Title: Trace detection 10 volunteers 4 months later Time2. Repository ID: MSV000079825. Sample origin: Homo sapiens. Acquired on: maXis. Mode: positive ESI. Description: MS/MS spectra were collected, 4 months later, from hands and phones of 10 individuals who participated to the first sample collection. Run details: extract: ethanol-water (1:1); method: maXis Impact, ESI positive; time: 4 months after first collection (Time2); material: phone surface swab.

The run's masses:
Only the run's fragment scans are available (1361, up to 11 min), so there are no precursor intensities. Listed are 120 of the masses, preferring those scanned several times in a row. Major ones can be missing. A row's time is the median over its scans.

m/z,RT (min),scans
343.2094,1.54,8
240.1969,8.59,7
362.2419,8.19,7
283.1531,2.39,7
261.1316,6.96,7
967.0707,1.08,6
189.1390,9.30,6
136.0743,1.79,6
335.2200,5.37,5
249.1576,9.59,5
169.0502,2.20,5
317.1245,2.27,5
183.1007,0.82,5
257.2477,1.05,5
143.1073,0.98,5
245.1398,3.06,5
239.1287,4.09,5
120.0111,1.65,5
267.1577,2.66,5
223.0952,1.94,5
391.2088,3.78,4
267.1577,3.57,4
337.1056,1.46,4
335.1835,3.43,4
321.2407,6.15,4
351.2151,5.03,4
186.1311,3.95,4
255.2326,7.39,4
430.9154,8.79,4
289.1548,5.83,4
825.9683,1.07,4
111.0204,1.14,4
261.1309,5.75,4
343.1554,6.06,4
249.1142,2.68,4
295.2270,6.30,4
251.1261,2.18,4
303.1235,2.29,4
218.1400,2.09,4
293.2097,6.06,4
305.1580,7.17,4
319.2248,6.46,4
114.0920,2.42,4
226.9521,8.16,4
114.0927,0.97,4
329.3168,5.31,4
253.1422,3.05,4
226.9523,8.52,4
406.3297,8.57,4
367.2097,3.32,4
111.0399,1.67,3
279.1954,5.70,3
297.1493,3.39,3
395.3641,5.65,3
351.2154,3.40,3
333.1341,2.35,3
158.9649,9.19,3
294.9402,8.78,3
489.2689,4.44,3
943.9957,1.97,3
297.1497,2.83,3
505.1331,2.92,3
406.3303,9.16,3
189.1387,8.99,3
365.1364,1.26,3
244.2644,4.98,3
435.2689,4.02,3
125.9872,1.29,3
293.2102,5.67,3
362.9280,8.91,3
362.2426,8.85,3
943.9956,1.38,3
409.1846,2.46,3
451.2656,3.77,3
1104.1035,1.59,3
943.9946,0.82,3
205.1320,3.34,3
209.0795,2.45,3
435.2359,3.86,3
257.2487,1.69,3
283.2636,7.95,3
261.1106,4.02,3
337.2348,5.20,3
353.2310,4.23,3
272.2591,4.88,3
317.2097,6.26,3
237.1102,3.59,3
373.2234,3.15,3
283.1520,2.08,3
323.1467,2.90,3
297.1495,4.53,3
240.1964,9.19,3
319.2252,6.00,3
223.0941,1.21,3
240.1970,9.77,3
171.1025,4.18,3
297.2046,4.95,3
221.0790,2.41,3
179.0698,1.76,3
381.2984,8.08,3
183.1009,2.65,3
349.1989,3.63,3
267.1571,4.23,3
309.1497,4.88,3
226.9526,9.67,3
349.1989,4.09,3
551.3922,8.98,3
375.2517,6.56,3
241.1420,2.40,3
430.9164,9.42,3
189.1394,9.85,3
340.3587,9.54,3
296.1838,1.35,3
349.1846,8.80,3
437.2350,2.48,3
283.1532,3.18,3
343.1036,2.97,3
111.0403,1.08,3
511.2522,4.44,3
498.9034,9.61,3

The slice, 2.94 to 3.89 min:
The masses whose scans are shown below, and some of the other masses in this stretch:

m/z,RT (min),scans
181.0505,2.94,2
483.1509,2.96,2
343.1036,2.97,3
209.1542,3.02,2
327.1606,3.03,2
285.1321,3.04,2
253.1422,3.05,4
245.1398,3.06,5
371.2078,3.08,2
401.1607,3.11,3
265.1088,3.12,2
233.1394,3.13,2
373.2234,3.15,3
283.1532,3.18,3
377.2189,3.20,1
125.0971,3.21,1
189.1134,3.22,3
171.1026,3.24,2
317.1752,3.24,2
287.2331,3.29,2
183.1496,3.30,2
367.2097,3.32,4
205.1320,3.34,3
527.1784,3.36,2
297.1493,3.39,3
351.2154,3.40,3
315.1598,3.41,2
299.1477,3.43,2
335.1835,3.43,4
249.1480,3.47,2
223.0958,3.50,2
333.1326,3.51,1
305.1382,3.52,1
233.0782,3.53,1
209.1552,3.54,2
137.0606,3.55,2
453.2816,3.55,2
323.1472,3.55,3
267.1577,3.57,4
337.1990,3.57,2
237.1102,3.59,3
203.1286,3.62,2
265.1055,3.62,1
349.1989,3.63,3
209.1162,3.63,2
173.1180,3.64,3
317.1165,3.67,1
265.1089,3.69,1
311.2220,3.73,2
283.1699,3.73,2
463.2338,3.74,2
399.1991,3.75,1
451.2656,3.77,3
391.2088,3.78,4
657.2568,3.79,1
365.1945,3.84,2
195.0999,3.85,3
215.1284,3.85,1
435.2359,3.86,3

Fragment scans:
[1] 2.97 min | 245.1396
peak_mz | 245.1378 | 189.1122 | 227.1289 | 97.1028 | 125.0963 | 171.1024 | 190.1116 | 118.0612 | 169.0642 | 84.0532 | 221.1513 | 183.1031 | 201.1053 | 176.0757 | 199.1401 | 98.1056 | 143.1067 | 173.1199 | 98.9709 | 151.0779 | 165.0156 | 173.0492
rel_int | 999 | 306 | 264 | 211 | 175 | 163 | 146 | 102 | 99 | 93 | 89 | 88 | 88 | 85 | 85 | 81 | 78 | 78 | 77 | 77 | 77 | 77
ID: Ion formula probably C12H21O5+. A better scan would help confirm this.

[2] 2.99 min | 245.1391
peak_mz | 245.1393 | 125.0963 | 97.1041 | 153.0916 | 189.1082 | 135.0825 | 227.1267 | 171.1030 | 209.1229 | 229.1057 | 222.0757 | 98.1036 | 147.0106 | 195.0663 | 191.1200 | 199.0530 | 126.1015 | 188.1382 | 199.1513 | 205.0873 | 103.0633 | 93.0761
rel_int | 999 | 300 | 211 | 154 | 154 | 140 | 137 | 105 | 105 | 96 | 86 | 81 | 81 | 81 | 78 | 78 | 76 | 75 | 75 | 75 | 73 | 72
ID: Ion formula probably C12H21O5+.

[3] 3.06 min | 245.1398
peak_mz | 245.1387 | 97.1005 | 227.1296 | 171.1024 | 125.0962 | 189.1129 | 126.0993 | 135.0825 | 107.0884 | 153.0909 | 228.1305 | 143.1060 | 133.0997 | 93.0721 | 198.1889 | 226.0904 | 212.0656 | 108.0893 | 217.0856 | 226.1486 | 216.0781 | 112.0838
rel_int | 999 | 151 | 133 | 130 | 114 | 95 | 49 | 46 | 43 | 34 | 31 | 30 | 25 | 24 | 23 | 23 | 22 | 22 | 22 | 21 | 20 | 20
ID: Ion formula probably C12H21O5+. (p = 0.80).
Annotated peaks: 97.1005 = C7H13+ | 125.0962 = C8H13O+ | 133.0997 = C10H13+ | 143.1060 = C8H15O2+ | 153.0909 = C9H13O2+ | 171.1024 = C9H15O3+ | 189.1129 = C9H17O4+ | 227.1296 = C12H19O4+ | 245.1387 = precursor

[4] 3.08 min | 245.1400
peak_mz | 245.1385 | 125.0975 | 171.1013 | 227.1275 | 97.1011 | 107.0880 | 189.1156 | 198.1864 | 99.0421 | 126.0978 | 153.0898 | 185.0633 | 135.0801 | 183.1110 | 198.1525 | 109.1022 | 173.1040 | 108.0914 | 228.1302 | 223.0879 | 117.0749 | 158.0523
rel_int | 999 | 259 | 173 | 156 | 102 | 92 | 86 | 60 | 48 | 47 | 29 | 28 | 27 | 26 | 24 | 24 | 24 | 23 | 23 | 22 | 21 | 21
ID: Composition C12H21O5+; not identified further. (p = 0.96).
Annotated peaks: 97.1011 = C7H13+ | 99.0421 = C5H7O2+ | 109.1022 = C8H13+ | 125.0975 = C8H13O+ | 135.0801 = C9H11O+ | 153.0898 = C9H13O2+ | 171.1013 = C9H15O3+ | 227.1275 = C12H19O4+ | 245.1385 = precursor

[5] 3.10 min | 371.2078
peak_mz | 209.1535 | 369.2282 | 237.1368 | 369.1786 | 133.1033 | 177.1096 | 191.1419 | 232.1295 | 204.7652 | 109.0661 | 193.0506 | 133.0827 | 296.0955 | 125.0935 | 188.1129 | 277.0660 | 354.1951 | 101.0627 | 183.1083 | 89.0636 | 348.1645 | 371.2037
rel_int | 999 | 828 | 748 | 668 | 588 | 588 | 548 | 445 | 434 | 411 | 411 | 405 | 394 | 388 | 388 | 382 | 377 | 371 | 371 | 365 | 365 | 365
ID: Ion formula probably C19H31O7+. A better scan would help confirm this. Some main peaks are unassigned, so the spectrum may be mixed.

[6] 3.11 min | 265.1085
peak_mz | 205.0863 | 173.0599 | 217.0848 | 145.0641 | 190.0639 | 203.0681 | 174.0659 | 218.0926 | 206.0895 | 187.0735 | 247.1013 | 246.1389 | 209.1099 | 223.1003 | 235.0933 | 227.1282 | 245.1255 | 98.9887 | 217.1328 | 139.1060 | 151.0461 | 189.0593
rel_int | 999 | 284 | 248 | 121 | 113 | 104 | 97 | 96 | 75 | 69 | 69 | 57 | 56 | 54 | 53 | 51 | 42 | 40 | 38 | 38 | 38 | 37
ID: Composition C14H17O5+; not identified further. (p = 1.00).
Annotated peaks: 145.0641 = C10H9O+ | 173.0599 = C11H9O2+ | 187.0735 = C12H11O2+ | 203.0681 = C12H11O3+ | 205.0863 = C12H13O3+ | 217.0848 = C13H13O3+
Structure candidates for C14H16O5 [M+H]+, most likely first: 13% COC(=O)C=CC=Cc1cc(OC)c(O)c(OC)c1 | 87% something else

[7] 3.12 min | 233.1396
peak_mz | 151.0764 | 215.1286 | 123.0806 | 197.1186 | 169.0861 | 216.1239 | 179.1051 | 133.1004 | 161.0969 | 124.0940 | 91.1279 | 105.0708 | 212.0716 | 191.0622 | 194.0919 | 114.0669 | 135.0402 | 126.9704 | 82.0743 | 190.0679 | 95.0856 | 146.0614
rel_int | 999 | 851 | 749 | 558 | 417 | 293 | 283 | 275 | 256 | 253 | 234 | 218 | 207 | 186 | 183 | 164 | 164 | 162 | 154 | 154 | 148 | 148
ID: Ion formula probably C11H21O5+. A better scan would help confirm this. (p = 0.58).
Annotated peaks: 95.0856 = C7H11+ | 105.0708 = C8H9+ | 123.0806 = C8H11O+ | 133.1004 = C10H13+ | 151.0764 = C9H11O2+ | 161.0969 = C11H13O+ | 169.0861 = C9H13O3+ | 179.1051 = C11H15O2+ | 197.1186 = C11H17O3+ | 215.1286 = C11H19O4+

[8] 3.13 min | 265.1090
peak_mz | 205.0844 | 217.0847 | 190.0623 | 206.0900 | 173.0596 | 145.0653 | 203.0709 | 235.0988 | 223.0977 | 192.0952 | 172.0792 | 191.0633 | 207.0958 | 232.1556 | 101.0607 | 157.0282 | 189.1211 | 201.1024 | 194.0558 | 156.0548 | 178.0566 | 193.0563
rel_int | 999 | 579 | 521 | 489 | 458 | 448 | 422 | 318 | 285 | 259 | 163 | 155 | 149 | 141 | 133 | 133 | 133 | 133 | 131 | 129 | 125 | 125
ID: Ion formula probably C14H17O5+. (p = 0.57).
Annotated peaks: 101.0607 = C5H9O2+ | 145.0653 = C10H9O+ | 173.0596 = C11H9O2+ | 203.0709 = C12H11O3+ | 205.0844 = C12H13O3+ | 217.0847 = C13H13O3+ | 223.0977 = C12H15O4+ | 235.0988 = C13H15O4+

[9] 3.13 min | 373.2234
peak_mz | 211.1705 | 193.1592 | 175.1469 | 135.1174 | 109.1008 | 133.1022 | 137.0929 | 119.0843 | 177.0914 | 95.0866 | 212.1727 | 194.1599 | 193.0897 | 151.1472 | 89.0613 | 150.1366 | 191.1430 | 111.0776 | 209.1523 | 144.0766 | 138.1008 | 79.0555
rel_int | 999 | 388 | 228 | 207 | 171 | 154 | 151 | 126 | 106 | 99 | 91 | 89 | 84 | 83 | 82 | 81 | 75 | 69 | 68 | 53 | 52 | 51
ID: Tentatively CC1=C(CCC(C)OC2OC(CO)C(O)C(O)C2O)C(C)(C)CC(=O)C1 or a related isomer (C19H32O7, [M+H]+). (p = 0.53).
Annotated peaks: 79.0555 = C6H7+ | 89.0613 = C4H9O2+ | 95.0866 = C7H11+ | 109.1008 = C8H13+ | 119.0843 = C9H11+ | 133.1022 = C10H13+ | 135.1174 = C10H15+ | 151.1472 = C11H19+ | 175.1469 = C13H19+ | 177.0914 = C11H13O2+ | 191.1430 = C13H19O+ | 193.1592 = C13H21O+ | 209.1523 = C13H21O2+ | 211.1705 = C13H23O2+

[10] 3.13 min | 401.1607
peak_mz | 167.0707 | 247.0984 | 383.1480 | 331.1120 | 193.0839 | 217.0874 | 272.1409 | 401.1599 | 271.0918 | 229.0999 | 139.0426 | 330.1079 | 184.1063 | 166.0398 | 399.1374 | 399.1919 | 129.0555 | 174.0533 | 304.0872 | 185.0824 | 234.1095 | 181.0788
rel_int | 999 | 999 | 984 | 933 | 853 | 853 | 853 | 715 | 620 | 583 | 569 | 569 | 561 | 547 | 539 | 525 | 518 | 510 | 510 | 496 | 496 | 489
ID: Ion formula probably C22H25O7+. Some main peaks are unassigned, so the spectrum may be mixed.

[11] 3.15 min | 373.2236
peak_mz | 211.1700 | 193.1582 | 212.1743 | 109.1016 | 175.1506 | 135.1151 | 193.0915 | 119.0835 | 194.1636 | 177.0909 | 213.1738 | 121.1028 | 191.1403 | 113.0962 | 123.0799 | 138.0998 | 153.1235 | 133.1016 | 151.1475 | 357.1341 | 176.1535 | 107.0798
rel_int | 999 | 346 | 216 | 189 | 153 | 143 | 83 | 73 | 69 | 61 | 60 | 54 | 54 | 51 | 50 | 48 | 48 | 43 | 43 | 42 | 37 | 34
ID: Tentatively CC1=C(CCC(C)OC2OC(CO)C(O)C(O)C2O)C(C)(C)CC(=O)C1 or a related isomer (C19H32O7, [M+H]+). (p = 0.53).
Annotated peaks: 109.1016 = C8H13+ | 113.0962 = C7H13O+ | 119.0835 = C9H11+ | 121.1028 = C9H13+ | 123.0799 = C8H11O+ | 133.1016 = C10H13+ | 135.1151 = C10H15+ | 151.1475 = C11H19+ | 177.0909 = C11H13O2+ | 193.1582 = C13H21O+ | 211.1700 = C13H23O2+

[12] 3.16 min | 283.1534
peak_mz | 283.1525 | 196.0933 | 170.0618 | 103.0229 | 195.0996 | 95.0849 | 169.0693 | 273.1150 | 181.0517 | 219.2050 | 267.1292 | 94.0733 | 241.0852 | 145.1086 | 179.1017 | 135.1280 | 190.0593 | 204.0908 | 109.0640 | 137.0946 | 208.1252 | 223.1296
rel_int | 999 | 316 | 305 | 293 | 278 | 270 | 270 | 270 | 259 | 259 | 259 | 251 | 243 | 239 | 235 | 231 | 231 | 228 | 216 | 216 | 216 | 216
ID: Ion formula probably C15H23O5+. This ion alone may not settle the call. Some main peaks are unassigned, so the spectrum may be mixed.

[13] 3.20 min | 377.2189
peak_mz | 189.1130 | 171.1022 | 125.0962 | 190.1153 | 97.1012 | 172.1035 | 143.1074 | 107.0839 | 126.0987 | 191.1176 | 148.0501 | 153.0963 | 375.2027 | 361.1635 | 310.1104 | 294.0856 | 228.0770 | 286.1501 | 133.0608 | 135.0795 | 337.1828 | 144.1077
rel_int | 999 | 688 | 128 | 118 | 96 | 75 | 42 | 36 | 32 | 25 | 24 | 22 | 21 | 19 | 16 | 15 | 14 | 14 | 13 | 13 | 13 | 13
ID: Ion formula probably C18H33O8+. A better scan would help confirm this. (p = 0.76).
Annotated peaks: 97.1012 = C7H13+ | 125.0962 = C8H13O+ | 143.1074 = C8H15O2+ | 171.1022 = C9H15O3+ | 189.1130 = C9H17O4+

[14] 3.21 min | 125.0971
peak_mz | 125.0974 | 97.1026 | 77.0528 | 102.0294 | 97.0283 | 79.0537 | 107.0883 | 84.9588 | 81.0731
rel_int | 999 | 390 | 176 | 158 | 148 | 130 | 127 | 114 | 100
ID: Ion formula probably C8H13O+.

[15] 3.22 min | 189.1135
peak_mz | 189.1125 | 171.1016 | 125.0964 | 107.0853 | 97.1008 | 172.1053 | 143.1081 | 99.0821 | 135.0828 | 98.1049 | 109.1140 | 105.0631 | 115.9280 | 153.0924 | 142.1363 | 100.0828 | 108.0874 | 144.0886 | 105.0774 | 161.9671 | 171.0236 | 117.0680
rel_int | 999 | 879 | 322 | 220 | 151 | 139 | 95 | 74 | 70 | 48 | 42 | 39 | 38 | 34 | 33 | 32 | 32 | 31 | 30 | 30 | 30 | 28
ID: [M+H]+ of C9H16O4; best candidate, uncertain: Azelaic acid, O=C(O)CCCCCCCC(=O)O. (p = 0.68).
Annotated peaks: 97.1008 = C7H13+ | 99.0821 = C6H11O+ | 107.0853 = C8H11+ | 125.0964 = C8H13O+ | 143.1081 = C8H15O2+ | 171.1016 = C9H15O3+ | 189.1125 = precursor
Structure candidates for C9H16O4 [M+H]+, most likely first: 68% Azelaic acid, O=C(O)CCCCCCCC(=O)O | 32% something else

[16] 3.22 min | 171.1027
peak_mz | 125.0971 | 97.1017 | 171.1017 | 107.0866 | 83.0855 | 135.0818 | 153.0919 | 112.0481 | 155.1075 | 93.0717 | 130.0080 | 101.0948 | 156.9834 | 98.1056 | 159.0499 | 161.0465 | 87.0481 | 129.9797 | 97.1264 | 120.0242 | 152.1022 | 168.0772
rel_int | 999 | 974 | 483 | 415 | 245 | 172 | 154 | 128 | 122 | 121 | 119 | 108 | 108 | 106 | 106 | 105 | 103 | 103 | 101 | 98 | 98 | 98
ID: Appears at about the same time as scan 15, and together they fit one molecule, C9H16O4, as [M+H]+ there and [M+H-H2O]+ here. That would make the ion C9H15O3+.
Annotated peaks: 83.0855 = C6H11+ | 97.1017 = C7H13+ | 101.0948 = C6H13O+ | 107.0866 = C8H11+ | 125.0971 = C8H13O+ | 135.0818 = C9H11O+ | 153.0919 = C9H13O2+ | 171.1017 = precursor
Structure candidates for C9H14O3 [M+H]+, most likely first: 5% 3-butyl-3-methyloxolane-2,5-dione, CCCCC1(C)CC(=O)OC1=O | 5% 3,3,4,4-tetramethyloxane-2,6-dione, CC1(C)CC(=O)OC(=O)C1(C)C | 3% 3-methyl-3-propyloxane-2,6-dione, CCCC1(C)CCC(=O)OC1=O | 87% something else

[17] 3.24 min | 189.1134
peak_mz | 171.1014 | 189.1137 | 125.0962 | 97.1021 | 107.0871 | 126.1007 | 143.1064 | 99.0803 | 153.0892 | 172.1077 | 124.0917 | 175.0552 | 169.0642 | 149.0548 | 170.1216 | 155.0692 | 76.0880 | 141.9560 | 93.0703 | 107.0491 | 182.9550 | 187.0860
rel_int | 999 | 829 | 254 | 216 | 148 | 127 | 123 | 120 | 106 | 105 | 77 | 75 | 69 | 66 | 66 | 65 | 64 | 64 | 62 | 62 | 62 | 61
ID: C9H17O4+; most likely C9H16O4 as [M+H]+. No structure assigned. (p = 0.90).
Annotated peaks: 93.0703 = C7H9+ | 97.1021 = C7H13+ | 99.0803 = C6H11O+ | 107.0491 = C7H7O+ | 107.0871 = C8H11+ | 125.0962 = C8H13O+ | 143.1064 = C8H15O2+ | 153.0892 = C9H13O2+ | 155.0692 = C8H11O3+ | 171.1014 = C9H15O3+ | 189.1137 = precursor
Structure candidates for C9H16O4 [M+H]+, most likely first: 32% Azelaic acid, O=C(O)CCCCCCCC(=O)O | 68% something else

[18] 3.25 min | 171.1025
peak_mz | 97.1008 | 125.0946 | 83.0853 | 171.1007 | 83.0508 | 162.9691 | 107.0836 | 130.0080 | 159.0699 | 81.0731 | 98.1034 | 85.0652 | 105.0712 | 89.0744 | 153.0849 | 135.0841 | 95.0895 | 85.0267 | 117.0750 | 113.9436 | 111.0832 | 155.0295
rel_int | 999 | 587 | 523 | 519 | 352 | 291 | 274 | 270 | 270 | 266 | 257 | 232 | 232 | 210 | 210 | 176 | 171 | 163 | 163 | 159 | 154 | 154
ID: Elutes with scan 15, and together they fit one molecule, C9H16O4, as [M+H]+ there and [M+H-H2O]+ here. So this ion is probably C9H15O3+.
Annotated peaks: 83.0508 = C5H7O+ | 83.0853 = C6H11+ | 85.0267 = C4H5O2+ | 85.0652 = C5H9O+ | 97.1008 = C7H13+ | 105.0712 = C8H9+ | 107.0836 = C8H11+ | 125.0946 = C8H13O+ | 171.1007 = precursor

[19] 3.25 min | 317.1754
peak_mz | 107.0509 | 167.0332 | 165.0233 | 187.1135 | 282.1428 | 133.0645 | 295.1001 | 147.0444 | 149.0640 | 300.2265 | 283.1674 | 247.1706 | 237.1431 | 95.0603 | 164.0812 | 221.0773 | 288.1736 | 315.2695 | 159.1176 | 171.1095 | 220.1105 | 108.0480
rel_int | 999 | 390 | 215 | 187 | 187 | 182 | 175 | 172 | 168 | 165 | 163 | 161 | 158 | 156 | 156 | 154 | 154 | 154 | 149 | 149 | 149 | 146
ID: Ion formula probably C19H25O4+. A better scan would help confirm this.

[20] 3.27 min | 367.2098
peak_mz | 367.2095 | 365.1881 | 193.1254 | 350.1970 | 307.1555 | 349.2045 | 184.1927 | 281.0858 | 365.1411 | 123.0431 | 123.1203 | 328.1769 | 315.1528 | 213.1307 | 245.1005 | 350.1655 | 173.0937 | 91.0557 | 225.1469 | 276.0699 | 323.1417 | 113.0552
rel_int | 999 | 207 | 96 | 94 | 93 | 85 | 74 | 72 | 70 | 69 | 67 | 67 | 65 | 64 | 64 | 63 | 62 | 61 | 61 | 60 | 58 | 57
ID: Ion formula probably C18H32NaO6+. This ion alone may not settle the call.

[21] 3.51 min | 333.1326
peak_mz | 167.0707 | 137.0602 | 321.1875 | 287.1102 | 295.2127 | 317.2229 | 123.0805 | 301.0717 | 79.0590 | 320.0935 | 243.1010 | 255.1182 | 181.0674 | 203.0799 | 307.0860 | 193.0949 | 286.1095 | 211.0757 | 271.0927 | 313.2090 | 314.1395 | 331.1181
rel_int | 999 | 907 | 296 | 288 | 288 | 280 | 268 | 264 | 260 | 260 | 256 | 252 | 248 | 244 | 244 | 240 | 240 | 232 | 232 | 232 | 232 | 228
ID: Ion formula probably C18H21O6+. Some main peaks are unassigned, so the spectrum may be mixed.

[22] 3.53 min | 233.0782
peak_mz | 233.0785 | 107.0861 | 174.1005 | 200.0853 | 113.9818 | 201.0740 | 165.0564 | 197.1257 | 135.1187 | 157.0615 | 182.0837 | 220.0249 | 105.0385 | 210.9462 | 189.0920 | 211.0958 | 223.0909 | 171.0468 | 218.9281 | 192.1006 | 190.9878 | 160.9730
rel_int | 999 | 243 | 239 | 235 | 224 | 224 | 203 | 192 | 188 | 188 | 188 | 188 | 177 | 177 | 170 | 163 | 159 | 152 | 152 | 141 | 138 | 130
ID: Ion formula probably C11H14NaO4+. This ion alone may not settle the call. Some main peaks are unassigned, so the spectrum may be mixed.

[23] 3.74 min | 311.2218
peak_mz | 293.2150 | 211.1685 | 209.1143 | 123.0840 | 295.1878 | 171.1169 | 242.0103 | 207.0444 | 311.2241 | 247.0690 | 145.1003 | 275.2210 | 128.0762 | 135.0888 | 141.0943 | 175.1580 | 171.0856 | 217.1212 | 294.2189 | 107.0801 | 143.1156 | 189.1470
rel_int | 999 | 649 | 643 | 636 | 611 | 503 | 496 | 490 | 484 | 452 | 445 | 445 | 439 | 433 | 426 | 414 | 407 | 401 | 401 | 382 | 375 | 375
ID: Ion formula probably C18H31O4+. A better scan would help confirm this. Some main peaks are unassigned, so the spectrum may be mixed.

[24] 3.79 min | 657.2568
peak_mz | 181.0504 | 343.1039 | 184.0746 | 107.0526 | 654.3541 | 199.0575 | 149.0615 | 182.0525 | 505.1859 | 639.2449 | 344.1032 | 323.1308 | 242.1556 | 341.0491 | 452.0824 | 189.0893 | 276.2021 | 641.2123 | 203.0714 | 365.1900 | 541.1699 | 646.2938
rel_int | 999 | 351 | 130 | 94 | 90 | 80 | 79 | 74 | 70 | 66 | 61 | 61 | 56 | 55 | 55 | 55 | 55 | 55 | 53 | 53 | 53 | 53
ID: Ion formula probably C34H41O13+. (p = 0.54).
Annotated peaks: 181.0504 = C9H9O4+ | 189.0893 = C12H13O2+ | 199.0575 = C9H11O5+ | 203.0714 = C12H11O3+ | 341.0491 = C14H13O10+ | 343.1039 = C15H19O9+ | 365.1900 = C27H25O+ | 541.1699 = C28H29O11+ | 639.2449 = C34H39O12+

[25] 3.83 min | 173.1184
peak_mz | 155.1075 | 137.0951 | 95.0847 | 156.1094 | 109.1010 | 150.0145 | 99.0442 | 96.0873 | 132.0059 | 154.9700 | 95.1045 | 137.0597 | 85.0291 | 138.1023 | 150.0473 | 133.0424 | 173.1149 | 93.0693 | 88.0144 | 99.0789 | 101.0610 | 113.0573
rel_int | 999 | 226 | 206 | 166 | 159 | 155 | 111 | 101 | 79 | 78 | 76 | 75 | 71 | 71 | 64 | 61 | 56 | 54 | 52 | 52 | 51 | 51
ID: C9H17O3+; most likely C9H16O3 as [M+H]+. No structure assigned. (p = 0.93).
Annotated peaks: 85.0291 = C4H5O2+ | 93.0693 = C7H9+ | 95.0847 = C7H11+ | 99.0442 = C5H7O2+ | 99.0789 = C6H11O+ | 101.0610 = C5H9O2+ | 109.1010 = C8H13+ | 137.0951 = C9H13O+ | 155.1075 = C9H15O2+ | 173.1149 = precursor
Structure candidates for C9H16O3 [M+H]+, most likely first: 19% 4-oxononanoic acid, CCCCCC(=O)CCC(=O)O | 6% 6-(2-hydroxybutyl)oxan-2-one, CCC(O)CC1CCCC(=O)O1 | 75% something else

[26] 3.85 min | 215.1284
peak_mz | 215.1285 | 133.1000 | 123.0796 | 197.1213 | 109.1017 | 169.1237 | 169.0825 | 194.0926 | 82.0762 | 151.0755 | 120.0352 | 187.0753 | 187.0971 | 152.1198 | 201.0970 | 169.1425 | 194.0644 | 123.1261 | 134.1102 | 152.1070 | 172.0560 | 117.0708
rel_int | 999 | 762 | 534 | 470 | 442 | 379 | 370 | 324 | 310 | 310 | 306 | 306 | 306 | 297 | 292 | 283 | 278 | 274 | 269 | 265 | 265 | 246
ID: Ion formula probably C11H19O4+.

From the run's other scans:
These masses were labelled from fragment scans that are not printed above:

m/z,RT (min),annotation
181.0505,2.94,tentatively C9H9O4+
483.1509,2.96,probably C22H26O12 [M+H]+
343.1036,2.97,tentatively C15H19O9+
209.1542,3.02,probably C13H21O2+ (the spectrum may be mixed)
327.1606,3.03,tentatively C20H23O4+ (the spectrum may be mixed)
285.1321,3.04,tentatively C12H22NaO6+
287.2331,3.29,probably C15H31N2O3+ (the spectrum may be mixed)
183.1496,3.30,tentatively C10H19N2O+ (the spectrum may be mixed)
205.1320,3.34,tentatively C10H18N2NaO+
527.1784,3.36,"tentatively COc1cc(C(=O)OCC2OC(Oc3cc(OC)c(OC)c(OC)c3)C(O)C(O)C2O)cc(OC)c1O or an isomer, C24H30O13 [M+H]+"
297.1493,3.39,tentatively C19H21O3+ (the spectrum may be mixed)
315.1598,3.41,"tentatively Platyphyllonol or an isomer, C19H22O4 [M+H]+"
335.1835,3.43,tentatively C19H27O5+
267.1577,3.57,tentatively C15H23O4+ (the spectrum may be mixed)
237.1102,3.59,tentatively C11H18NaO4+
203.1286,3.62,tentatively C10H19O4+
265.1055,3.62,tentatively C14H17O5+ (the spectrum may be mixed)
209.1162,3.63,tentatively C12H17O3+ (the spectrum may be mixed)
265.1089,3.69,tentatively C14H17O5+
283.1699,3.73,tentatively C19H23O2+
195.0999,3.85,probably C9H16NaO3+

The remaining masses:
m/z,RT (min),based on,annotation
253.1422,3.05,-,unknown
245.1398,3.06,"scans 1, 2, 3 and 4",tentatively C12H21O5+
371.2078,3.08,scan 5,tentatively C19H31O7+ (the spectrum may be mixed)
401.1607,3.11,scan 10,tentatively C22H25O7+ (the spectrum may be mixed)
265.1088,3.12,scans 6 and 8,C14H17O5+
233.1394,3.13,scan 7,tentatively C11H21O5+
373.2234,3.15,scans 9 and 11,"tentatively CC1=C(CCC(C)OC2OC(CO)C(O)C(O)C2O)C(C)(C)CC(=O)C1 or an isomer, C19H32O7 [M+H]+"
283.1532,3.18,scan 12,tentatively C15H23O5+ (the spectrum may be mixed)
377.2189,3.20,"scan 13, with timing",probably [2M+H]+ of the molecule that gives 189.1134 (tentatively Azelaic acid)
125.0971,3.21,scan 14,tentatively C8H13O+
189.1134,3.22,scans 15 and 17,"tentatively Azelaic acid, C9H16O4 [M+H]+"
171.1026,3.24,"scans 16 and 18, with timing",probably [M+H-H2O]+ of the molecule that gives 189.1134 (tentatively Azelaic acid)
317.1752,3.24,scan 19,tentatively C19H25O4+
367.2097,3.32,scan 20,tentatively C18H32NaO6+
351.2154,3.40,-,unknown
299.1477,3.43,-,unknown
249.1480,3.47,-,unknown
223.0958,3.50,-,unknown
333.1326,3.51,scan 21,tentatively C18H21O6+ (the spectrum may be mixed)
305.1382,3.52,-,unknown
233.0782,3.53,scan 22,tentatively C11H14NaO4+ (the spectrum may be mixed)
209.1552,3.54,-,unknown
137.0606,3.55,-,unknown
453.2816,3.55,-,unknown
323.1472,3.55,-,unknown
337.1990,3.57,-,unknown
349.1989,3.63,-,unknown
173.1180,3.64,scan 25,probably C9H16O3 [M+H]+
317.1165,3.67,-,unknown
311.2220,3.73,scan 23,tentatively C18H31O4+ (the spectrum may be mixed)
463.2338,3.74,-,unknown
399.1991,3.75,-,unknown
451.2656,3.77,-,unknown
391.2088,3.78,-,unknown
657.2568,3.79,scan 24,tentatively C34H41O13+
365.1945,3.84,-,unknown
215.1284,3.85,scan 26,tentatively C11H19O4+
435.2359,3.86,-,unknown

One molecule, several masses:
- At 3.22 min, 3 masses probably come from one molecule, tentatively Azelaic acid (C9H16O4): 189.1134 [M+H]+, 171.1026 [M+H-H2O]+ and 377.2189 [2M+H]+.